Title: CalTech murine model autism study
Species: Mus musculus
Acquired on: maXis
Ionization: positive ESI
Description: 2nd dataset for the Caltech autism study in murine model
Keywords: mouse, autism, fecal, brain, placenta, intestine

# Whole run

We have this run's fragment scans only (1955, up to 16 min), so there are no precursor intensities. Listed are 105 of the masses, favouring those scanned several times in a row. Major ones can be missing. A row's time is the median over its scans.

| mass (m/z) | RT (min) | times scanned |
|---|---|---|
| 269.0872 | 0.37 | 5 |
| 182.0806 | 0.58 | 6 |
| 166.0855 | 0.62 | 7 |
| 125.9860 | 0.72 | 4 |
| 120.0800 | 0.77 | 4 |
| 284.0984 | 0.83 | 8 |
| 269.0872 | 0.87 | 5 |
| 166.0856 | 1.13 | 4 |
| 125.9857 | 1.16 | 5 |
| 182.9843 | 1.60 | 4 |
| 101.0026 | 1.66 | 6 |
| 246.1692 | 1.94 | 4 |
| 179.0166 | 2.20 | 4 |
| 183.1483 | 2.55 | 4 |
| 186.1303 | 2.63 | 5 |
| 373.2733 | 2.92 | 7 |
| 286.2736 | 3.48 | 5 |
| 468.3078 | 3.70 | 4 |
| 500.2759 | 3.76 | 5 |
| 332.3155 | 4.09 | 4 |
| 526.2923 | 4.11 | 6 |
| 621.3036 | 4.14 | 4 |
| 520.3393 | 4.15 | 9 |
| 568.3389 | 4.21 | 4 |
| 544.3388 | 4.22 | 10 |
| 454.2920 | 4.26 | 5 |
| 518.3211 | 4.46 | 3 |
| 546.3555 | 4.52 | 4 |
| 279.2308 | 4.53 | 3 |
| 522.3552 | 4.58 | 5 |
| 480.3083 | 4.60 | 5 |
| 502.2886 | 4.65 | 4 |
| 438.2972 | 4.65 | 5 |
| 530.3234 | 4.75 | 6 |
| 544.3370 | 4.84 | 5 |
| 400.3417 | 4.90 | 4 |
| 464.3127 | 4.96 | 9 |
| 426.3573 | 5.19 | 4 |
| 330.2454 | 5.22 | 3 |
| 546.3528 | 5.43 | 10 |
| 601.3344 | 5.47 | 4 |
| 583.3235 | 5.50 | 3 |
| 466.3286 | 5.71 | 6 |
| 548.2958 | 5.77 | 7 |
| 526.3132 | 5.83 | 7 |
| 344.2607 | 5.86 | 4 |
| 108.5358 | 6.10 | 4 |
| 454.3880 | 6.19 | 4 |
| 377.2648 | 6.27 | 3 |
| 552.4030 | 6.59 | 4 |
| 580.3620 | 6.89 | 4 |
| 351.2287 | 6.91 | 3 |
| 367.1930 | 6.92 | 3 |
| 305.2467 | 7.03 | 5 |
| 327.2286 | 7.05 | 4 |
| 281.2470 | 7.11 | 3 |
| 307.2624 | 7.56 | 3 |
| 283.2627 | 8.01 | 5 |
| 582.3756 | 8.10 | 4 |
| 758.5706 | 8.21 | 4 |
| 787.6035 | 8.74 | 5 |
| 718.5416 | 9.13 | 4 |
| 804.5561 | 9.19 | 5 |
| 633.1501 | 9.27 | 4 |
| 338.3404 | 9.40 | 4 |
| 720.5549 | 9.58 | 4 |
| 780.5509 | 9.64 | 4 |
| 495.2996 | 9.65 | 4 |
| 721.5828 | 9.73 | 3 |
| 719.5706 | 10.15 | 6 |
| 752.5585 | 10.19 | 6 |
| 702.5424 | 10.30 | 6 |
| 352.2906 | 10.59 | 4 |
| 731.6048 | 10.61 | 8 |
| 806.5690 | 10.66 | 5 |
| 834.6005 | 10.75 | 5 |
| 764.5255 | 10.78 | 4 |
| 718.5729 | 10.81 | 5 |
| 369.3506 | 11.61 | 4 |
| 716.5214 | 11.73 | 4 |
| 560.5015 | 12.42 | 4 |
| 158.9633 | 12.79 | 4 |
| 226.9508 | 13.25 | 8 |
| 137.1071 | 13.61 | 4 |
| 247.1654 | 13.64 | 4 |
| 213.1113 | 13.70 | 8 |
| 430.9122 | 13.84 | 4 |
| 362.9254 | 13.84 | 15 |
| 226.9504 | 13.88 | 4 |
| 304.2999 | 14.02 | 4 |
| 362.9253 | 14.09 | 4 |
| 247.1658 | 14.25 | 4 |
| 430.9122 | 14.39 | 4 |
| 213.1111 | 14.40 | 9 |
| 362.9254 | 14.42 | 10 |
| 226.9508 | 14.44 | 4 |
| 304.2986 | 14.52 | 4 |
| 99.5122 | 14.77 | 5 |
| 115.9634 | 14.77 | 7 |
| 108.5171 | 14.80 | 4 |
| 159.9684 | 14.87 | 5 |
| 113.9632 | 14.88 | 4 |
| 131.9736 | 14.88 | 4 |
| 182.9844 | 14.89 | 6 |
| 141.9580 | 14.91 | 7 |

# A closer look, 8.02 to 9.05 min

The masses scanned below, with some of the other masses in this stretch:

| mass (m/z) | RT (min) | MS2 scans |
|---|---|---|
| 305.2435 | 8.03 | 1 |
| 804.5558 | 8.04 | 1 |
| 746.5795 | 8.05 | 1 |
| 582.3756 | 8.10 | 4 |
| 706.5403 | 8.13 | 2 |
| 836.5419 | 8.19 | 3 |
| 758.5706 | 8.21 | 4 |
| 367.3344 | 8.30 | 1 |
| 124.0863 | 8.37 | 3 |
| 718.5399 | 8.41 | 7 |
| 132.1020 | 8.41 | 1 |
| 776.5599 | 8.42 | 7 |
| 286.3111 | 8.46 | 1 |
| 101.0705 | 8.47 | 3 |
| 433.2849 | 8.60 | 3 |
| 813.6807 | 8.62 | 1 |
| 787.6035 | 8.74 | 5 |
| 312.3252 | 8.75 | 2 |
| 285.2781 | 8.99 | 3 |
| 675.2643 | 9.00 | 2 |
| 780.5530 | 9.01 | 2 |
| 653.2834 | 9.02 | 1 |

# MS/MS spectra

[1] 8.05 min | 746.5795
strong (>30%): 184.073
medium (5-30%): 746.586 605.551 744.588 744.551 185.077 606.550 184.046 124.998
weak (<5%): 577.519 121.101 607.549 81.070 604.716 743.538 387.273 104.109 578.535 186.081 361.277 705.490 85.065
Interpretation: A weak lead: SM 35:3;O3, C40H77N2O7P, [M+NH4]+. (p = 0.69).
Peak assignments:
  124.998 = C4HN2O3+
  184.073 = C5H15NO4P+
  746.586 = C40H81N3O7P+ (precursor)

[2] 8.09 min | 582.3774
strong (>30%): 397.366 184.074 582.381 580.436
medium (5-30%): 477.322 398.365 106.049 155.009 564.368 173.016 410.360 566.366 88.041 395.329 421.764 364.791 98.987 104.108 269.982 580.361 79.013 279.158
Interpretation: A weak lead: LPS 22:0, C28H56NO9P, [M+H]+. (p = 0.66).
Peak assignments:
  106.049 = C3H8NO3+
  155.009 = C3H8O5P+
  184.074 = C5H15NO4P+
  279.158 = C16H23O4+
  397.366 = C25H49O3+
  410.360 = C25H48NO3+
  582.381 = C28H57NO9P+ (precursor)

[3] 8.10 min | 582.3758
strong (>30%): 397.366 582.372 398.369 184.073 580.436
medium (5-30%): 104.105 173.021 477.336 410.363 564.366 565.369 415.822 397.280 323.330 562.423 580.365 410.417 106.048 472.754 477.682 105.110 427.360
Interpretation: Likely the lipid LPS 22:0 (C28H56NO9P, [M+H]+). A better scan would help confirm this. (p = 0.76).
Peak assignments:
  173.021 = C3H10O6P+
  184.073 = C5H15NO4P+
  323.330 = C22H43O+
  397.366 = C25H49O3+
  410.363 = C25H48NO3+
  564.366 = C28H55NO8P+ (loss of H2O)
  582.372 = C28H57NO9P+ (precursor)

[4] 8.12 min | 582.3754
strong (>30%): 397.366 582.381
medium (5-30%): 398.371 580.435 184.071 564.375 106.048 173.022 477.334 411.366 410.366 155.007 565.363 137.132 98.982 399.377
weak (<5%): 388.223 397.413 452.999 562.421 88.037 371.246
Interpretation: Best ion formula, uncertain: C28H57NO9P+. A better scan would help confirm this.

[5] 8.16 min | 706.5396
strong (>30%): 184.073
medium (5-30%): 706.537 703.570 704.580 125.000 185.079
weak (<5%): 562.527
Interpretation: PC 30:0, C38H76NO8P, [M+H]+; phosphatidylcholine by its class-specific fragments.
Peak assignments:
  125.000 = C2H6O4P+
  184.073 = C5H15NO4P+
  706.537 = C38H77NO8P+ (precursor)

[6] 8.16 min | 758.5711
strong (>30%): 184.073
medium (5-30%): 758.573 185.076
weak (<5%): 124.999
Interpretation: A weak lead: PC 34:2, C42H80NO8P, [M+H]+. (p = 0.54).
Peak assignments:
  124.999 = C2H6O4P+
  184.073 = C5H15NO4P+
  758.573 = C42H81NO8P+ (precursor)

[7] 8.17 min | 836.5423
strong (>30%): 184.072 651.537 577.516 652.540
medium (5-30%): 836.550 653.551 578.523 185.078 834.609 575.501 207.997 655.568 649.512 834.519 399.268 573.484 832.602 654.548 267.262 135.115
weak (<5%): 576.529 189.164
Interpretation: phosphatidylserine; PS 40:6; C46H78NO10P; [M+H]+.
Peak assignments:
  399.268 = C29H35O+
  573.484 = C37H65O4+
  575.501 = C37H67O4+
  577.516 = C37H69O4+
  652.540 = C39H75NO4P+
  653.551 = C43H73O4+
  836.550 = C46H79NO10P+ (precursor)

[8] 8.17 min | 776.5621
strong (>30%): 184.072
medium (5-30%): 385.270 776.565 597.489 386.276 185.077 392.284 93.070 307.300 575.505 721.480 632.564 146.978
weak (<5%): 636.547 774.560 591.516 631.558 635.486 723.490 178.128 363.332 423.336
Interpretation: The ion is C45H79NO7P+. (p = 0.94). Likely class: Glycerophospholipids.
Peak assignments:
  93.070 = C7H9+
  184.072 = C5H15NO4P+
  307.300 = C21H39O+
  385.270 = C18H42O6P+
  636.547 = C39H75NO3P+

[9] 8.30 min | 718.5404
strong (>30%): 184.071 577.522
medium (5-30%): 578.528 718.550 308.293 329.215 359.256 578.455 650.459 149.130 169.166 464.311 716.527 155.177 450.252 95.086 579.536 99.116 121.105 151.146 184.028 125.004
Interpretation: The ion is C39H77NO8P+. A better scan would help confirm this.

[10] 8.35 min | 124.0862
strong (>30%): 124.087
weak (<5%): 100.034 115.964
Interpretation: The ion is C6H10N3+. A better scan would help confirm this.

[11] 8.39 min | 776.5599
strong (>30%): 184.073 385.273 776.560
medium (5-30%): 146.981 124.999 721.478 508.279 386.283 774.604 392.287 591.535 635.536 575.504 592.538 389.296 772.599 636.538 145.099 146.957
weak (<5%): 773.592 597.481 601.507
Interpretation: Best ion formula, uncertain: C45H79NO7P+. (p = 0.83). Likely class: Glycerophospholipids.
Peak assignments:
  124.999 = C2H6O4P+
  184.073 = C5H15NO4P+
  385.273 = C25H37O3+
  386.283 = C28H36N+
  508.279 = C27H43NO6P+
  597.481 = C32H70O7P+
  776.560 = C45H79NO7P+ (precursor)

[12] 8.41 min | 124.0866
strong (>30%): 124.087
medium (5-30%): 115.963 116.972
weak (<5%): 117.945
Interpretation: Best ion formula, uncertain: C6H10N3+.

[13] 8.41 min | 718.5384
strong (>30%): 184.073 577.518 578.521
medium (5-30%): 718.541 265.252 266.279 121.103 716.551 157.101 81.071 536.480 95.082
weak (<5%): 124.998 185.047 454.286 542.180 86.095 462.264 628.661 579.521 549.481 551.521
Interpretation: The ion is C39H77NO8P+. (p = 0.98). Likely class: Glycerophospholipids. A better scan would help confirm this.
Peak assignments:
  124.998 = C2H6O4P+
  157.101 = C12H13+
  184.073 = C5H15NO4P+
  265.252 = C18H33O+
  577.518 = C37H69O4+
  718.541 = C39H77NO8P+ (precursor)

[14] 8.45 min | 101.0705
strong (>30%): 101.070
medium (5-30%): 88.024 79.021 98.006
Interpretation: Best ion formula, uncertain: C4H9N2O+. A better scan would help confirm this.

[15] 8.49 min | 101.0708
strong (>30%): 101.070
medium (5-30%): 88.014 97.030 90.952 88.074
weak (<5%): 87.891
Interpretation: Ion C4H9N2O+, likely [M+H]+ of C4H8N2O; structure open.

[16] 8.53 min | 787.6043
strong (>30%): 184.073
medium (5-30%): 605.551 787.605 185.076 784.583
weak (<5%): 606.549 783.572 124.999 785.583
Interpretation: The ion is C44H85NO8P+. (p = 0.96) Likely class: Glycerophospholipids. What was isolated is the M+1 isotope of that ion.

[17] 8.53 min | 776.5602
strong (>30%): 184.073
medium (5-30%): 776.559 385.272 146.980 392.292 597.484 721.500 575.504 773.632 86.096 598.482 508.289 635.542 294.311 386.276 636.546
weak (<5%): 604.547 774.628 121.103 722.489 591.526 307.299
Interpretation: Best ion formula, uncertain: C45H79NO7P+. (p = 0.81). Likely class: Glycerophospholipids.
Peak assignments:
  86.096 = C5H12N+
  184.073 = C5H15NO4P+
  385.272 = C25H37O3+
  392.292 = C20H43NO4P+
  636.546 = C39H75NO3P+
  721.500 = C41H72NO7P+•
  776.559 = C45H79NO7P+ (precursor)

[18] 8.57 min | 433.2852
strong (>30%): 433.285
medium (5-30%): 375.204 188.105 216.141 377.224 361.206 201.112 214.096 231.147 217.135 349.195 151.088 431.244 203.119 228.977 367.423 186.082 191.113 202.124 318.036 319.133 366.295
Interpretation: Best ion formula, uncertain: C28H37N2O2+. A better scan would help confirm this.

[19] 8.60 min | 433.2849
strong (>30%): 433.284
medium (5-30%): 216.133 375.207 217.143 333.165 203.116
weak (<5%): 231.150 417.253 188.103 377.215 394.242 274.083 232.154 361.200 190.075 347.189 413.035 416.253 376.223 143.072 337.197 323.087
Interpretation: Best ion formula, uncertain: C28H37N2O2+.

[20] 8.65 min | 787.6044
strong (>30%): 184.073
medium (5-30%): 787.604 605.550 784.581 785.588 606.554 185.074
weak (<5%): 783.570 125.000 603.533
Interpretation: The ion is C44H85NO8P+. (p = 0.96) Likely class: Glycerophospholipids. What was isolated is the M+1 isotope of that ion.

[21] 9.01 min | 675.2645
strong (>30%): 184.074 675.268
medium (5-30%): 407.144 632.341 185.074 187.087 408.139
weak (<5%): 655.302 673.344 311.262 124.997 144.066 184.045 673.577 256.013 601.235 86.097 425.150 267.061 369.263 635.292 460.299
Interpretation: Formula: undetermined. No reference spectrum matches.

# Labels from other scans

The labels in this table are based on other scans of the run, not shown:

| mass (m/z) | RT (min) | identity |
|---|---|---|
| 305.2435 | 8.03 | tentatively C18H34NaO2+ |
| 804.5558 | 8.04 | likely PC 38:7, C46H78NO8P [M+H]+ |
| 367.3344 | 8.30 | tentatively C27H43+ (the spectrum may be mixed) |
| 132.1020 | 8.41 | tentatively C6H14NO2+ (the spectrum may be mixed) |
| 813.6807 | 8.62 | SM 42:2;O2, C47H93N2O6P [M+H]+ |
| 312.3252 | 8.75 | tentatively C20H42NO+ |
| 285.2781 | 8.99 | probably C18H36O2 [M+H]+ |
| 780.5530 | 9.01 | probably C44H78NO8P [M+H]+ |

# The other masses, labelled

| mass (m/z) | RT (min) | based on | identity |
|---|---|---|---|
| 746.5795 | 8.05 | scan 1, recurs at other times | tentatively SM 35:3;O3, C40H77N2O7P [M+NH4]+ (perhaps background, or a peak's tail) |
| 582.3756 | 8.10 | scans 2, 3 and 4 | likely LPS 22:0, C28H56NO9P [M+H]+ |
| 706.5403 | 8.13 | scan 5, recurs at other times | PC 30:0, C38H76NO8P [M+H]+ (perhaps background, or a peak's tail) |
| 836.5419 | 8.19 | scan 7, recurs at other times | PS 40:6, C46H78NO10P [M+H]+ (perhaps background, or a peak's tail) |
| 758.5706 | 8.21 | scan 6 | tentatively PC 34:2, C42H80NO8P [M+H]+ |
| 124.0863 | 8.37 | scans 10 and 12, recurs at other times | probably C6H10N3+ (perhaps background, or a peak's tail) |
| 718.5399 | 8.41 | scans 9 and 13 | probably C39H77NO8P+ |
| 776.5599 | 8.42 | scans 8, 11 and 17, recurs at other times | C45H79NO7P+ (perhaps background, or a peak's tail) |
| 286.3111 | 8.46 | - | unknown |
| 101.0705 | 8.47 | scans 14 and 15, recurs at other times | probably C4H8N2O [M+H]+ (perhaps background, or a peak's tail) |
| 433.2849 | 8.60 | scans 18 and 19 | tentatively C28H37N2O2+ |
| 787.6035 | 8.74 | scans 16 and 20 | perhaps an isotope peak of C44H85NO8P+ |
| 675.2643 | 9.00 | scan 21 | unknown |
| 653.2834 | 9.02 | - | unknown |